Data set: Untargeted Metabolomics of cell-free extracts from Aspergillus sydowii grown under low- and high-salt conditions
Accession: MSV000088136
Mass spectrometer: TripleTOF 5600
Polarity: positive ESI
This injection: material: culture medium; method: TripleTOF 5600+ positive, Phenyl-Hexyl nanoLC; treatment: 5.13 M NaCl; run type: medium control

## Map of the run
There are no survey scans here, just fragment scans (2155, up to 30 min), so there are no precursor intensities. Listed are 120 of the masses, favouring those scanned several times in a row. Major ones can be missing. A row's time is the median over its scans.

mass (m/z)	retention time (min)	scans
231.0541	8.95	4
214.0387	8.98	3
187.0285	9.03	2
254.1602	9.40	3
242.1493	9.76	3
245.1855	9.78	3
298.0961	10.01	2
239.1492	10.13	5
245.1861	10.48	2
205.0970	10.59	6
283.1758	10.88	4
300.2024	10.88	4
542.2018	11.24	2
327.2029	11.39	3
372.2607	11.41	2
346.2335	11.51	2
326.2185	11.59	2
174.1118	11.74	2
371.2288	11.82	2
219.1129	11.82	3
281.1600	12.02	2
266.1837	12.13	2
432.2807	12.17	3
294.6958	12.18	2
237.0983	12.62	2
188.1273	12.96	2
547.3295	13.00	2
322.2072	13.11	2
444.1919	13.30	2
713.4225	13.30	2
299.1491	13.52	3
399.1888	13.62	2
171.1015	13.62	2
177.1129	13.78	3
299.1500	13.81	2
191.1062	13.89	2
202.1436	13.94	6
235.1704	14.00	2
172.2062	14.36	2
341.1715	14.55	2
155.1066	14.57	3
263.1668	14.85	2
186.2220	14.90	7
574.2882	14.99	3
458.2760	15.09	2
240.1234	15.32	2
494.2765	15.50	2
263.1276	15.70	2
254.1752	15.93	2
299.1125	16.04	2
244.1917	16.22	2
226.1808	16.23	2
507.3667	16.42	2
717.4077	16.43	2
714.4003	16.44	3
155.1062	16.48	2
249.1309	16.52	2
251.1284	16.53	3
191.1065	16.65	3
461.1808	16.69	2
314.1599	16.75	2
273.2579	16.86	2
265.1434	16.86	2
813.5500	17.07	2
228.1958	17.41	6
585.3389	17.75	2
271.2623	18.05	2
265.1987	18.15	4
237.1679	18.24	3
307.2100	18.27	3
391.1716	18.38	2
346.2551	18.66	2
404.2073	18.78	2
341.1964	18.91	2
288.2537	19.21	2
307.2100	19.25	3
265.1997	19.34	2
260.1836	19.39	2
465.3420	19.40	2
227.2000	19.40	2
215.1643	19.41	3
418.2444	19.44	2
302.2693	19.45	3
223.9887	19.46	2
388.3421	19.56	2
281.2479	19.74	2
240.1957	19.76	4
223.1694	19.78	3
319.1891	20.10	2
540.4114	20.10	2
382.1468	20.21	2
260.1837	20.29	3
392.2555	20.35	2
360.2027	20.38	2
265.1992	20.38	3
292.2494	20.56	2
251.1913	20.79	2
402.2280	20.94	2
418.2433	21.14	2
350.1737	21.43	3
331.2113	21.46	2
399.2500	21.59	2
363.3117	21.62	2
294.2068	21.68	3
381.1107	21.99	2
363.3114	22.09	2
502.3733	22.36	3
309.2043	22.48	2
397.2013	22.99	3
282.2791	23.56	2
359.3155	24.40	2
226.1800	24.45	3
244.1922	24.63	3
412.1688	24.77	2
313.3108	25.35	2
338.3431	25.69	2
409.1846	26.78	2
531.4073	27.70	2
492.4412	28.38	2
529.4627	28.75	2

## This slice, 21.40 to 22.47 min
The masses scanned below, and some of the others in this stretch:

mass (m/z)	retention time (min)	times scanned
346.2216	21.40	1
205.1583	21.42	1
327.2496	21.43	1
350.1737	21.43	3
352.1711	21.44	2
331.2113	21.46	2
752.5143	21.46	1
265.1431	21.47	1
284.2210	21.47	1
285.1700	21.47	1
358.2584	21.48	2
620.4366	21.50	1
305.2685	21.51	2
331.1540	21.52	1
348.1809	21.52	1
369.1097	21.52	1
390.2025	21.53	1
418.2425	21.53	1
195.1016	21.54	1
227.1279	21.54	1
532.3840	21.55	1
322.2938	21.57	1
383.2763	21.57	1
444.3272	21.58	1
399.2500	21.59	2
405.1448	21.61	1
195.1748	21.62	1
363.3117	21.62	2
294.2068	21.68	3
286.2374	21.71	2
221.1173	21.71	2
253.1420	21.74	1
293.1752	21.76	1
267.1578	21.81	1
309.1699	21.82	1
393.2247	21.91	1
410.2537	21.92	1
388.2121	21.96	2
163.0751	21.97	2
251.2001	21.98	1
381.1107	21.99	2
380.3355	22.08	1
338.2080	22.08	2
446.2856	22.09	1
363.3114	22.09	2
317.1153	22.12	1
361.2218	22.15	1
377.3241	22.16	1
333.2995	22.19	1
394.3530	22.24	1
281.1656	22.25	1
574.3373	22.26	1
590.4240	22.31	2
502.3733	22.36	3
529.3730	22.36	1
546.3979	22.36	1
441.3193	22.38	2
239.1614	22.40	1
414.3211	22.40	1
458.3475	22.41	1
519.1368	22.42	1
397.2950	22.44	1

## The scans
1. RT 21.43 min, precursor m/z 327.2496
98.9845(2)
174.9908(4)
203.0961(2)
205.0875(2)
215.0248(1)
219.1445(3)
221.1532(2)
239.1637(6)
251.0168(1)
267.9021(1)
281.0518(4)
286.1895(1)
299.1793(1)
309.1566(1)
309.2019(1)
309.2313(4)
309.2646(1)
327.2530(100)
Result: Best ion formula, uncertain: C17H36NaO4+. Another ion of the same compound would help confirm this.

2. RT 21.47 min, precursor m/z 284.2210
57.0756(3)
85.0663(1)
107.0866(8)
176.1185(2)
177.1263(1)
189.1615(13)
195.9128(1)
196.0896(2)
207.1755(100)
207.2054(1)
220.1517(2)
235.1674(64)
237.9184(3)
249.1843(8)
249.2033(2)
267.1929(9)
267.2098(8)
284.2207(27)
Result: Best ion formula, uncertain: C16H30NO3+. This scan alone may not settle the call.
Fragment ions:
- 284.2207 C16H30NO3+ precursor
- 249.1843 C16H25O2+
- 207.1755 C14H23O+
- 107.0866 C8H11+

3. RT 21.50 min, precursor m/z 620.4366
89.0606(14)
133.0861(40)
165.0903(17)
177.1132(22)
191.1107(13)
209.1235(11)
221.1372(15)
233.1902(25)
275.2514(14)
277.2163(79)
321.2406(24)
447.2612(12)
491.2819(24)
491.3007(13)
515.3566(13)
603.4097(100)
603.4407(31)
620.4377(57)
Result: Ion formula C32H62NO10+; adduct and structure open.
Fragment ions:
- 620.4377 C32H62NO10+ precursor
- 603.4097 C32H59O10+
- 515.3566 C28H51O8+
- 447.2612 C22H39O9+
- 277.2163 C18H29O2+
- 233.1902 C16H25O+
- 177.1132 C8H17O4+
- 133.0861 C6H13O3+
- 89.0606 C4H9O2+

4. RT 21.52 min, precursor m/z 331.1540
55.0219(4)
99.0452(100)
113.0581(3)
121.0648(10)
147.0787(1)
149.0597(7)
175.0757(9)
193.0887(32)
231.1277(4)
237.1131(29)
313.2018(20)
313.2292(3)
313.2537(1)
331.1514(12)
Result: Ion C19H23O5+, likely [M+H]+ of C19H22O5; structure open.
Fragment ions:
- 237.1131 C13H17O4+
- 175.0757 C11H11O2+
- 149.0597 C9H9O2+
- 121.0648 C8H9O+
- 99.0452 C5H7O2+
Candidates for C19H22O5 [M+H]+, with the chance of each:
- O=C(CCOCCOc1ccccc1)OCCOc1ccccc1 (in silico) (21%)
- other (79%)

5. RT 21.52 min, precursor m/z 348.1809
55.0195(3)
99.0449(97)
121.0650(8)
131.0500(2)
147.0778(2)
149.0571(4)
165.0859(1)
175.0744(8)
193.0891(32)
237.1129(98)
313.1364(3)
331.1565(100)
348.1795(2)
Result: Appears at about the same time as scan 4, and together they fit one molecule, C19H22O5, as [M+H]+ there and [M+NH4]+ here. So this ion is probably C19H26NO5+.
Fragment ions:
- 348.1795 C19H26NO5+ precursor
- 331.1565 C19H23O5+
- 237.1129 C13H17O4+
- 121.0650 C8H9O+
- 99.0449 C5H7O2+
Candidates for C19H22O5 [M+NH4]+, with the chance of each:
- O=C(CCOCCOc1ccccc1)OCCOc1ccccc1 (in silico) (19%)
- other (81%)

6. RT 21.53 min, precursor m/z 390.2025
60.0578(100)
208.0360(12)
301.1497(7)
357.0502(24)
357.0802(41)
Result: Best ion formula, uncertain: C20H28N3O5+.
Fragment ions:
- 208.0360 C8H6N3O4+

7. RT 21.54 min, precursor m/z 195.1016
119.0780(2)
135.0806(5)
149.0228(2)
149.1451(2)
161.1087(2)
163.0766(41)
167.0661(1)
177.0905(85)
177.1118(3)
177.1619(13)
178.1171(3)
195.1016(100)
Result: Best ion formula, uncertain: C11H15O3+.
Fragment ions:
- 195.1016 C11H15O3+ precursor
- 177.0905 C11H13O2+
- 163.0766 C10H11O2+
- 135.0806 C9H11O+

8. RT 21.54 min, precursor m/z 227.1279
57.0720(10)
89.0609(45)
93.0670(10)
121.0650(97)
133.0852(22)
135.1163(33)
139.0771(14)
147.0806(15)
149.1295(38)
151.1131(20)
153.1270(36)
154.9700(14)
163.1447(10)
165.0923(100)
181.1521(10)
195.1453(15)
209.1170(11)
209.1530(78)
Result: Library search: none. No confident formula. Neutral losses: H2O to 209.1170, C2H2O3 to 153.1270. Small ions: 151.1131 C10H15O+, 89.0609 C4H9O2+. Often a marker: 89.0609 (polyethylene glycol unit); isomers are possible.

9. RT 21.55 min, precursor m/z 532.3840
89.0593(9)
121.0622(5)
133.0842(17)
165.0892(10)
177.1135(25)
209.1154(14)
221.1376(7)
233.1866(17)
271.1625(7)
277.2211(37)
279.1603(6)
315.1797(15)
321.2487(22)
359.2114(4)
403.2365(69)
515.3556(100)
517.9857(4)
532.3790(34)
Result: Best ion formula, uncertain: C28H54NO8+. Another ion of the same compound would help confirm this.

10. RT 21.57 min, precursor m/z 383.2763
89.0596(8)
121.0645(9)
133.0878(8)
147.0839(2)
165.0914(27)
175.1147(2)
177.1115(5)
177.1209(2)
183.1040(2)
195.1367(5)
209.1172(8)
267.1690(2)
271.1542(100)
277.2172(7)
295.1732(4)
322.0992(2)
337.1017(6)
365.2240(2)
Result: [M+H]+ of C22H38O5, probably Triton X-45(n=4), CC(C)(C)CC(C)(C)c1ccc(OCCOCCOCCOCCO)cc1. Likely class: Benzene and substituted derivatives.
Fragment ions:
- 277.2172 C18H29O2+ from *CCOCCOc1ccc(C(C)(C)CC(C)(C)C)cc1
- 271.1542 C14H23O5+ from *c1ccc(OCCOCCOCCOCCO)cc1
- 209.1172 C12H17O3+
- 165.0914 C10H13O2+
- 121.0645 C8H9O+
Candidates for C22H38O5 [M+H]+, with the chance of each:
- Triton X-45(n=4), CC(C)(C)CC(C)(C)c1ccc(OCCOCCOCCOCCO)cc1 (70%)
- other (30%)

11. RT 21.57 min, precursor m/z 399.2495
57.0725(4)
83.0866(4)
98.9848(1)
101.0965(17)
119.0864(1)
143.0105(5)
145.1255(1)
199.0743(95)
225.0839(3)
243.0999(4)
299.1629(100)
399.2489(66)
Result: Tri(butoxyethyl)phosphate, C18H39O7P, [M+H]+, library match (level 2). SMILES O(CCCC)CCOP(=O)(OCCOCCCC)OCCOCCCC.
Fragment ions:
- 399.2489 C18H40O7P+ precursor
- 299.1629 C12H28O6P+ from *OP(=O)(OCCOCCCC)OCCOCCCC
- 243.0999 C8H20O6P+
- 199.0743 C6H16O5P+
- 143.0105 C2H8O5P+
- 101.0965 C6H13O+ from *CCOCCCC
- 98.9848 H4O4P+
- 83.0866 C6H11+

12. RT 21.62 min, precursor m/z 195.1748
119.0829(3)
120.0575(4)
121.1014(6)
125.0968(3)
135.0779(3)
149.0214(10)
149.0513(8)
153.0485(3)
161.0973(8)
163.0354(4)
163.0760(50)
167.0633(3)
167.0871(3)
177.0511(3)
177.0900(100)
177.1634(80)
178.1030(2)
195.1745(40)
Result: Best ion formula, uncertain: C13H23O+.

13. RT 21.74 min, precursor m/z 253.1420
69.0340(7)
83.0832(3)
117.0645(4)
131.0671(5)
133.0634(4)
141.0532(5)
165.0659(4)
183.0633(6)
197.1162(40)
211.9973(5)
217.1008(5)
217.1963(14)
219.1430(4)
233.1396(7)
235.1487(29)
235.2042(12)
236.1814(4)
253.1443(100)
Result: Best ion formula, uncertain: C14H21O4+. The call may need more than this one scan.

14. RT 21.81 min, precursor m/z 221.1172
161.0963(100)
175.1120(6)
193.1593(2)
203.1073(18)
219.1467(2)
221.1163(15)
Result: Ion formula C13H17O3+; adduct and structure open.
Fragment ions:
- 221.1163 C13H17O3+ precursor
- 203.1073 C13H15O2+
- 175.1120 C12H15O+
- 161.0963 C11H13O+

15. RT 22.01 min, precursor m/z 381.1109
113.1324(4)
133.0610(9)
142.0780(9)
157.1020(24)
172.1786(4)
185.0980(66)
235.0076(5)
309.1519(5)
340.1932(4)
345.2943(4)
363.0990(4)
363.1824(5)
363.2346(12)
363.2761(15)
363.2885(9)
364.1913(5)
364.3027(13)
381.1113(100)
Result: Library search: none. Formula candidates: C17H18FN2O7+, score 0.26; C17H21N2O6S+, score 0.23. Small ions: 157.1020 C12H13+, 113.1324 C8H17+.

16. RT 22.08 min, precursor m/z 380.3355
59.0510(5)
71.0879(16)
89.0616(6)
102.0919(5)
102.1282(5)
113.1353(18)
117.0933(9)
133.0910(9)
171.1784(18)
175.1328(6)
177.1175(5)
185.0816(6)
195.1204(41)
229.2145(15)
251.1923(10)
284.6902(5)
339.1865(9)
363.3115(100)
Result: [M+NH4]+ of C20H42O5; a weak lead is 3,6,9,12-Tetraoxatetracosan-1-ol, CCCCCCCCCCCCOCCOCCOCCOCCO or something close to it.

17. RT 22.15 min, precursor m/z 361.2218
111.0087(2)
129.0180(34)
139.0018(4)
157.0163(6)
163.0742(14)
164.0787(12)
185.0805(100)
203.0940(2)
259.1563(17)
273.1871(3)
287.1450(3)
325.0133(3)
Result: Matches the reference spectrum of Tributyl citrate. Formula C18H32O7, ion [M+H]+, structure CCCCOC(=O)CC(O)(CC(=O)OCCCC)C(=O)OCCCC.
Fragment ions:
- 259.1563 C13H23O5+
- 185.0805 C9H13O4+
- 129.0180 C5H5O4+
- 111.0087 C5H3O3+

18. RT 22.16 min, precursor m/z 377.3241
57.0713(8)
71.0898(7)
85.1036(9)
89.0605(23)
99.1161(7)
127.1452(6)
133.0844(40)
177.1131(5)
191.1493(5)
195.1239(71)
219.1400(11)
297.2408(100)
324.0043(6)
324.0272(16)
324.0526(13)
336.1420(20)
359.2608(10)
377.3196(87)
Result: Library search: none. No confident formula. Small ions: 99.1161 C7H15+, 89.0605 C4H9O2+, 57.0713 C4H9+. Often a marker: 89.0605 (polyethylene glycol unit); isomers are possible.

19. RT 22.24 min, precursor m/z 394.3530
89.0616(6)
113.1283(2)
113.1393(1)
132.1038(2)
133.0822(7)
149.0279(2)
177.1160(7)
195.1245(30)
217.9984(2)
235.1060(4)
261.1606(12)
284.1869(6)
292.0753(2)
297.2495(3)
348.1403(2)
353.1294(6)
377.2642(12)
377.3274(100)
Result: Best ion formula, uncertain: C21H48NO5+. The call may need more than this one scan.
Fragment ions:
- 377.3274 C21H45O5+
- 195.1245 C8H19O5+

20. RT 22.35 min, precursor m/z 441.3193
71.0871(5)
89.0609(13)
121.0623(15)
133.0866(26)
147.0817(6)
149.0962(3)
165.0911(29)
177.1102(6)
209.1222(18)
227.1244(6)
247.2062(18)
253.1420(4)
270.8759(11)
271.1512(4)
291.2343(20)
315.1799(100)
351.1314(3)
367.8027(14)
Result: Ion C25H45O6+, likely [M+H]+ of C25H44O6; structure open.
Fragment ions:
- 315.1799 C16H27O6+
- 291.2343 C19H31O2+
- 247.2062 C17H27O+
- 165.0911 C10H13O2+
- 147.0817 C10H11O+
Candidates for C25H44O6 [M+H]+, with the chance of each:
- CCCCCCC(C)(C)c1ccc(OCCOCCOCCOCCOCCO)cc1 (23%)
- CCCCCCCCCc1ccc(OCCOCCOCCOCCOCCO)cc1 (22%)
- other (55%)

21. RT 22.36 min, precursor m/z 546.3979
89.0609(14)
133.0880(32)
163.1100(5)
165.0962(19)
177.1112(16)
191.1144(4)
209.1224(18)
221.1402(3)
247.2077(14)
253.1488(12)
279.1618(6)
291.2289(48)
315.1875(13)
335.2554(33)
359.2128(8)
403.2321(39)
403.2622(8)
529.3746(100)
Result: Best ion formula, uncertain: C29H56NO8+. Another ion of the same compound would help confirm this.
Fragment ions:
- 529.3746 C29H53O8+
- 403.2321 C20H35O8+
- 279.1618 C16H23O4+
- 253.1488 C17H19NO+•
- 247.2077 C17H27O+

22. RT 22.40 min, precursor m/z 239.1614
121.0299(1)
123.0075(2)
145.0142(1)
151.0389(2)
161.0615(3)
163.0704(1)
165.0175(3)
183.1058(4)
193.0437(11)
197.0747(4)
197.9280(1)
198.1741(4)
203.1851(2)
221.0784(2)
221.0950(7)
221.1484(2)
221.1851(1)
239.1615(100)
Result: Best ion formula, uncertain: C12H24NaO3+. Another ion of the same compound would help confirm this.

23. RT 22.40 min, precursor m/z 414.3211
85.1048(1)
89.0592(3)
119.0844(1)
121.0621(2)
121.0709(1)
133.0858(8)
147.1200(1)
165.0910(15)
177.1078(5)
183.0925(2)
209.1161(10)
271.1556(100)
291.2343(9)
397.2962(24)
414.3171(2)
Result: Ion C23H44NO5+, likely [M+NH4]+ of C23H40O5; structure open.
Fragment ions:
- 397.2962 C23H41O5+
- 271.1556 C14H23O5+
- 165.0910 C10H13O2+

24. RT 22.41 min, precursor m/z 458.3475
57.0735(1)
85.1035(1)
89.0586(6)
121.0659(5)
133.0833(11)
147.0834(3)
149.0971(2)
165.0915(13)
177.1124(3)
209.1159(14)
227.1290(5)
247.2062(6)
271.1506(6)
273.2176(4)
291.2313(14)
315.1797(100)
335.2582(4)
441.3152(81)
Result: Elutes with scan 20, and the two masses fit one molecule, C25H44O6, as [M+H]+ there and [M+NH4]+ here. The ion is then C25H48NO6+.

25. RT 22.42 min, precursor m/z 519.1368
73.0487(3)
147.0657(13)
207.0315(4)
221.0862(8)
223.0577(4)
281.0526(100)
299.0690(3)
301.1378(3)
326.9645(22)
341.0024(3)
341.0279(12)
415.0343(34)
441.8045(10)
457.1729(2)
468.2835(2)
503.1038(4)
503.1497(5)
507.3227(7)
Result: Likely siloxane background ion.

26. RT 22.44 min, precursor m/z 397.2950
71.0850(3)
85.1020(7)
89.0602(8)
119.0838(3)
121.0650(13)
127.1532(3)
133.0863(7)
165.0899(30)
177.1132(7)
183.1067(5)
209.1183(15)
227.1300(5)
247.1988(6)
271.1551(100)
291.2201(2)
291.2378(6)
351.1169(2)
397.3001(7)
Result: Elutes with scan 23, and the two masses fit one molecule, C23H40O5, as [M+NH4]+ there and [M+H]+ here. The ion is then C23H41O5+.
Fragment ions:
- 397.3001 C23H41O5+ precursor
- 271.1551 C14H23O5+
- 227.1300 C12H19O4+
- 209.1183 C12H17O3+
- 121.0650 C8H9O+
- 85.1020 C6H13+

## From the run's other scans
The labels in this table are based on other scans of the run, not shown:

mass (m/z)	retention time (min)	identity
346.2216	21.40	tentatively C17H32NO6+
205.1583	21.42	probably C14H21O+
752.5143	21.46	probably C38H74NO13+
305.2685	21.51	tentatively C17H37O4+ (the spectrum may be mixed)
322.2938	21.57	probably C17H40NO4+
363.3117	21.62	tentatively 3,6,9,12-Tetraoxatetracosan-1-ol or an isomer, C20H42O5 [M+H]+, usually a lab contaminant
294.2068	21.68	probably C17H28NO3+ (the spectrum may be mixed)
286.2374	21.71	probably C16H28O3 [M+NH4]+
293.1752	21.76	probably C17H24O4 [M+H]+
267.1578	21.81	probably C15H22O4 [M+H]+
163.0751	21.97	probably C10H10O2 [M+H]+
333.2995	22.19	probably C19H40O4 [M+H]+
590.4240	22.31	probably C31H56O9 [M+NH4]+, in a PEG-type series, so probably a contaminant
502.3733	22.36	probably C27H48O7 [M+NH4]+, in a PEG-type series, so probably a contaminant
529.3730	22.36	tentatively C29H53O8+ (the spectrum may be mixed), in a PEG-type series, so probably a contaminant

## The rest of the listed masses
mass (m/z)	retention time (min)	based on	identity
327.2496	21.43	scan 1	tentatively C17H36NaO4+
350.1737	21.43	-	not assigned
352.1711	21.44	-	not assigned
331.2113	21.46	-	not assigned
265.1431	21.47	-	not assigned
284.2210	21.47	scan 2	tentatively C16H30NO3+
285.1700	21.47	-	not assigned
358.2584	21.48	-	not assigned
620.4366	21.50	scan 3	C32H62NO10+, in a PEG-type series, so probably a contaminant
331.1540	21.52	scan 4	probably C19H22O5 [M+H]+
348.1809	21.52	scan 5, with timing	probably [M+NH4]+ of the molecule that gives 331.1540 (C19H22O5)
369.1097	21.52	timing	probably [M+K]+ of the molecule that gives 331.1540 (C19H22O5)
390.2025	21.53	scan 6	tentatively C20H28N3O5+
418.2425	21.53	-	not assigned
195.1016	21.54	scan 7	tentatively C11H15O3+
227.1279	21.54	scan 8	not assigned
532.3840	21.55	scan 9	tentatively C28H54NO8+, in a PEG-type series, so probably a contaminant
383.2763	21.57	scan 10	likely Triton X-45(n=4), C22H38O5 [M+H]+, usually a lab contaminant
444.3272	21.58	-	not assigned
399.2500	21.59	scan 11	putatively Tri(butoxyethyl)phosphate, C18H39O7P [M+H]+, usually a lab contaminant
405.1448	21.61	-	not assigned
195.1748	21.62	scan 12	tentatively C13H23O+
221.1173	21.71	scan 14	C13H17O3+
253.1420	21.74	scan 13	tentatively C14H21O4+
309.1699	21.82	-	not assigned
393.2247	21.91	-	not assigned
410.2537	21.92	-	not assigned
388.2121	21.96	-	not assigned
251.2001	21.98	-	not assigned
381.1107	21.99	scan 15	not assigned
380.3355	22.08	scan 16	tentatively 3,6,9,12-Tetraoxatetracosan-1-ol or an isomer, C20H42O5 [M+NH4]+, usually a lab contaminant
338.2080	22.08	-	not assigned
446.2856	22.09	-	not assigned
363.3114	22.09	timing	probably [M+H]+ of the molecule that gives 380.3355 (tentatively 3,6,9,12-Tetraoxatetracosan-1-ol or an isomer), usually a lab contaminant
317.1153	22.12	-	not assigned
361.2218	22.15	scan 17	putatively Tributyl citrate, C18H32O7 [M+H]+, usually a lab contaminant
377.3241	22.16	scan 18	not assigned
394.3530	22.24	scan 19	tentatively C21H48NO5+
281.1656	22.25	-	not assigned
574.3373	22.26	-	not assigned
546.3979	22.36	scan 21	tentatively C29H56NO8+, in a PEG-type series, so probably a contaminant
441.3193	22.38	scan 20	probably C25H44O6 [M+H]+, in a PEG-type series, so probably a contaminant
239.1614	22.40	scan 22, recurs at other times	tentatively C12H24NaO3+ (perhaps background, or a peak's tail)
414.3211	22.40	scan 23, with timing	probably [M+NH4]+ of the molecule that gives 397.2950 (C23H40O5), in a PEG-type series, so probably a contaminant
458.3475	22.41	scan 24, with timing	probably [M+NH4]+ of the molecule that gives 441.3193 (C25H44O6), in a PEG-type series, so probably a contaminant
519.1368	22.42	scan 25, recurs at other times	probably a siloxane background ion (perhaps background, or a peak's tail)
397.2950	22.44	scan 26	probably C23H40O5 [M+H]+, in a PEG-type series, so probably a contaminant

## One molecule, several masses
- At 21.52 min, 3 masses probably come from one molecule, C19H22O5: 331.1540 [M+H]+, 348.1809 [M+NH4]+ and 369.1097 [M+K]+.
- At 22.08 min, 2 masses probably come from one molecule, tentatively 3,6,9,12-Tetraoxatetracosan-1-ol or an isomer (C20H42O5), usually a lab contaminant: 380.3355 [M+NH4]+ and 363.3114 [M+H]+.
- At 22.38 min, 2 masses probably come from one molecule, C25H44O6, in a PEG-type series, so probably a contaminant: 441.3193 [M+H]+ and 458.3475 [M+NH4]+.
- At 22.44 min, 2 masses probably come from one molecule, C23H40O5, in a PEG-type series, so probably a contaminant: 397.2950 [M+H]+ and 414.3211 [M+NH4]+.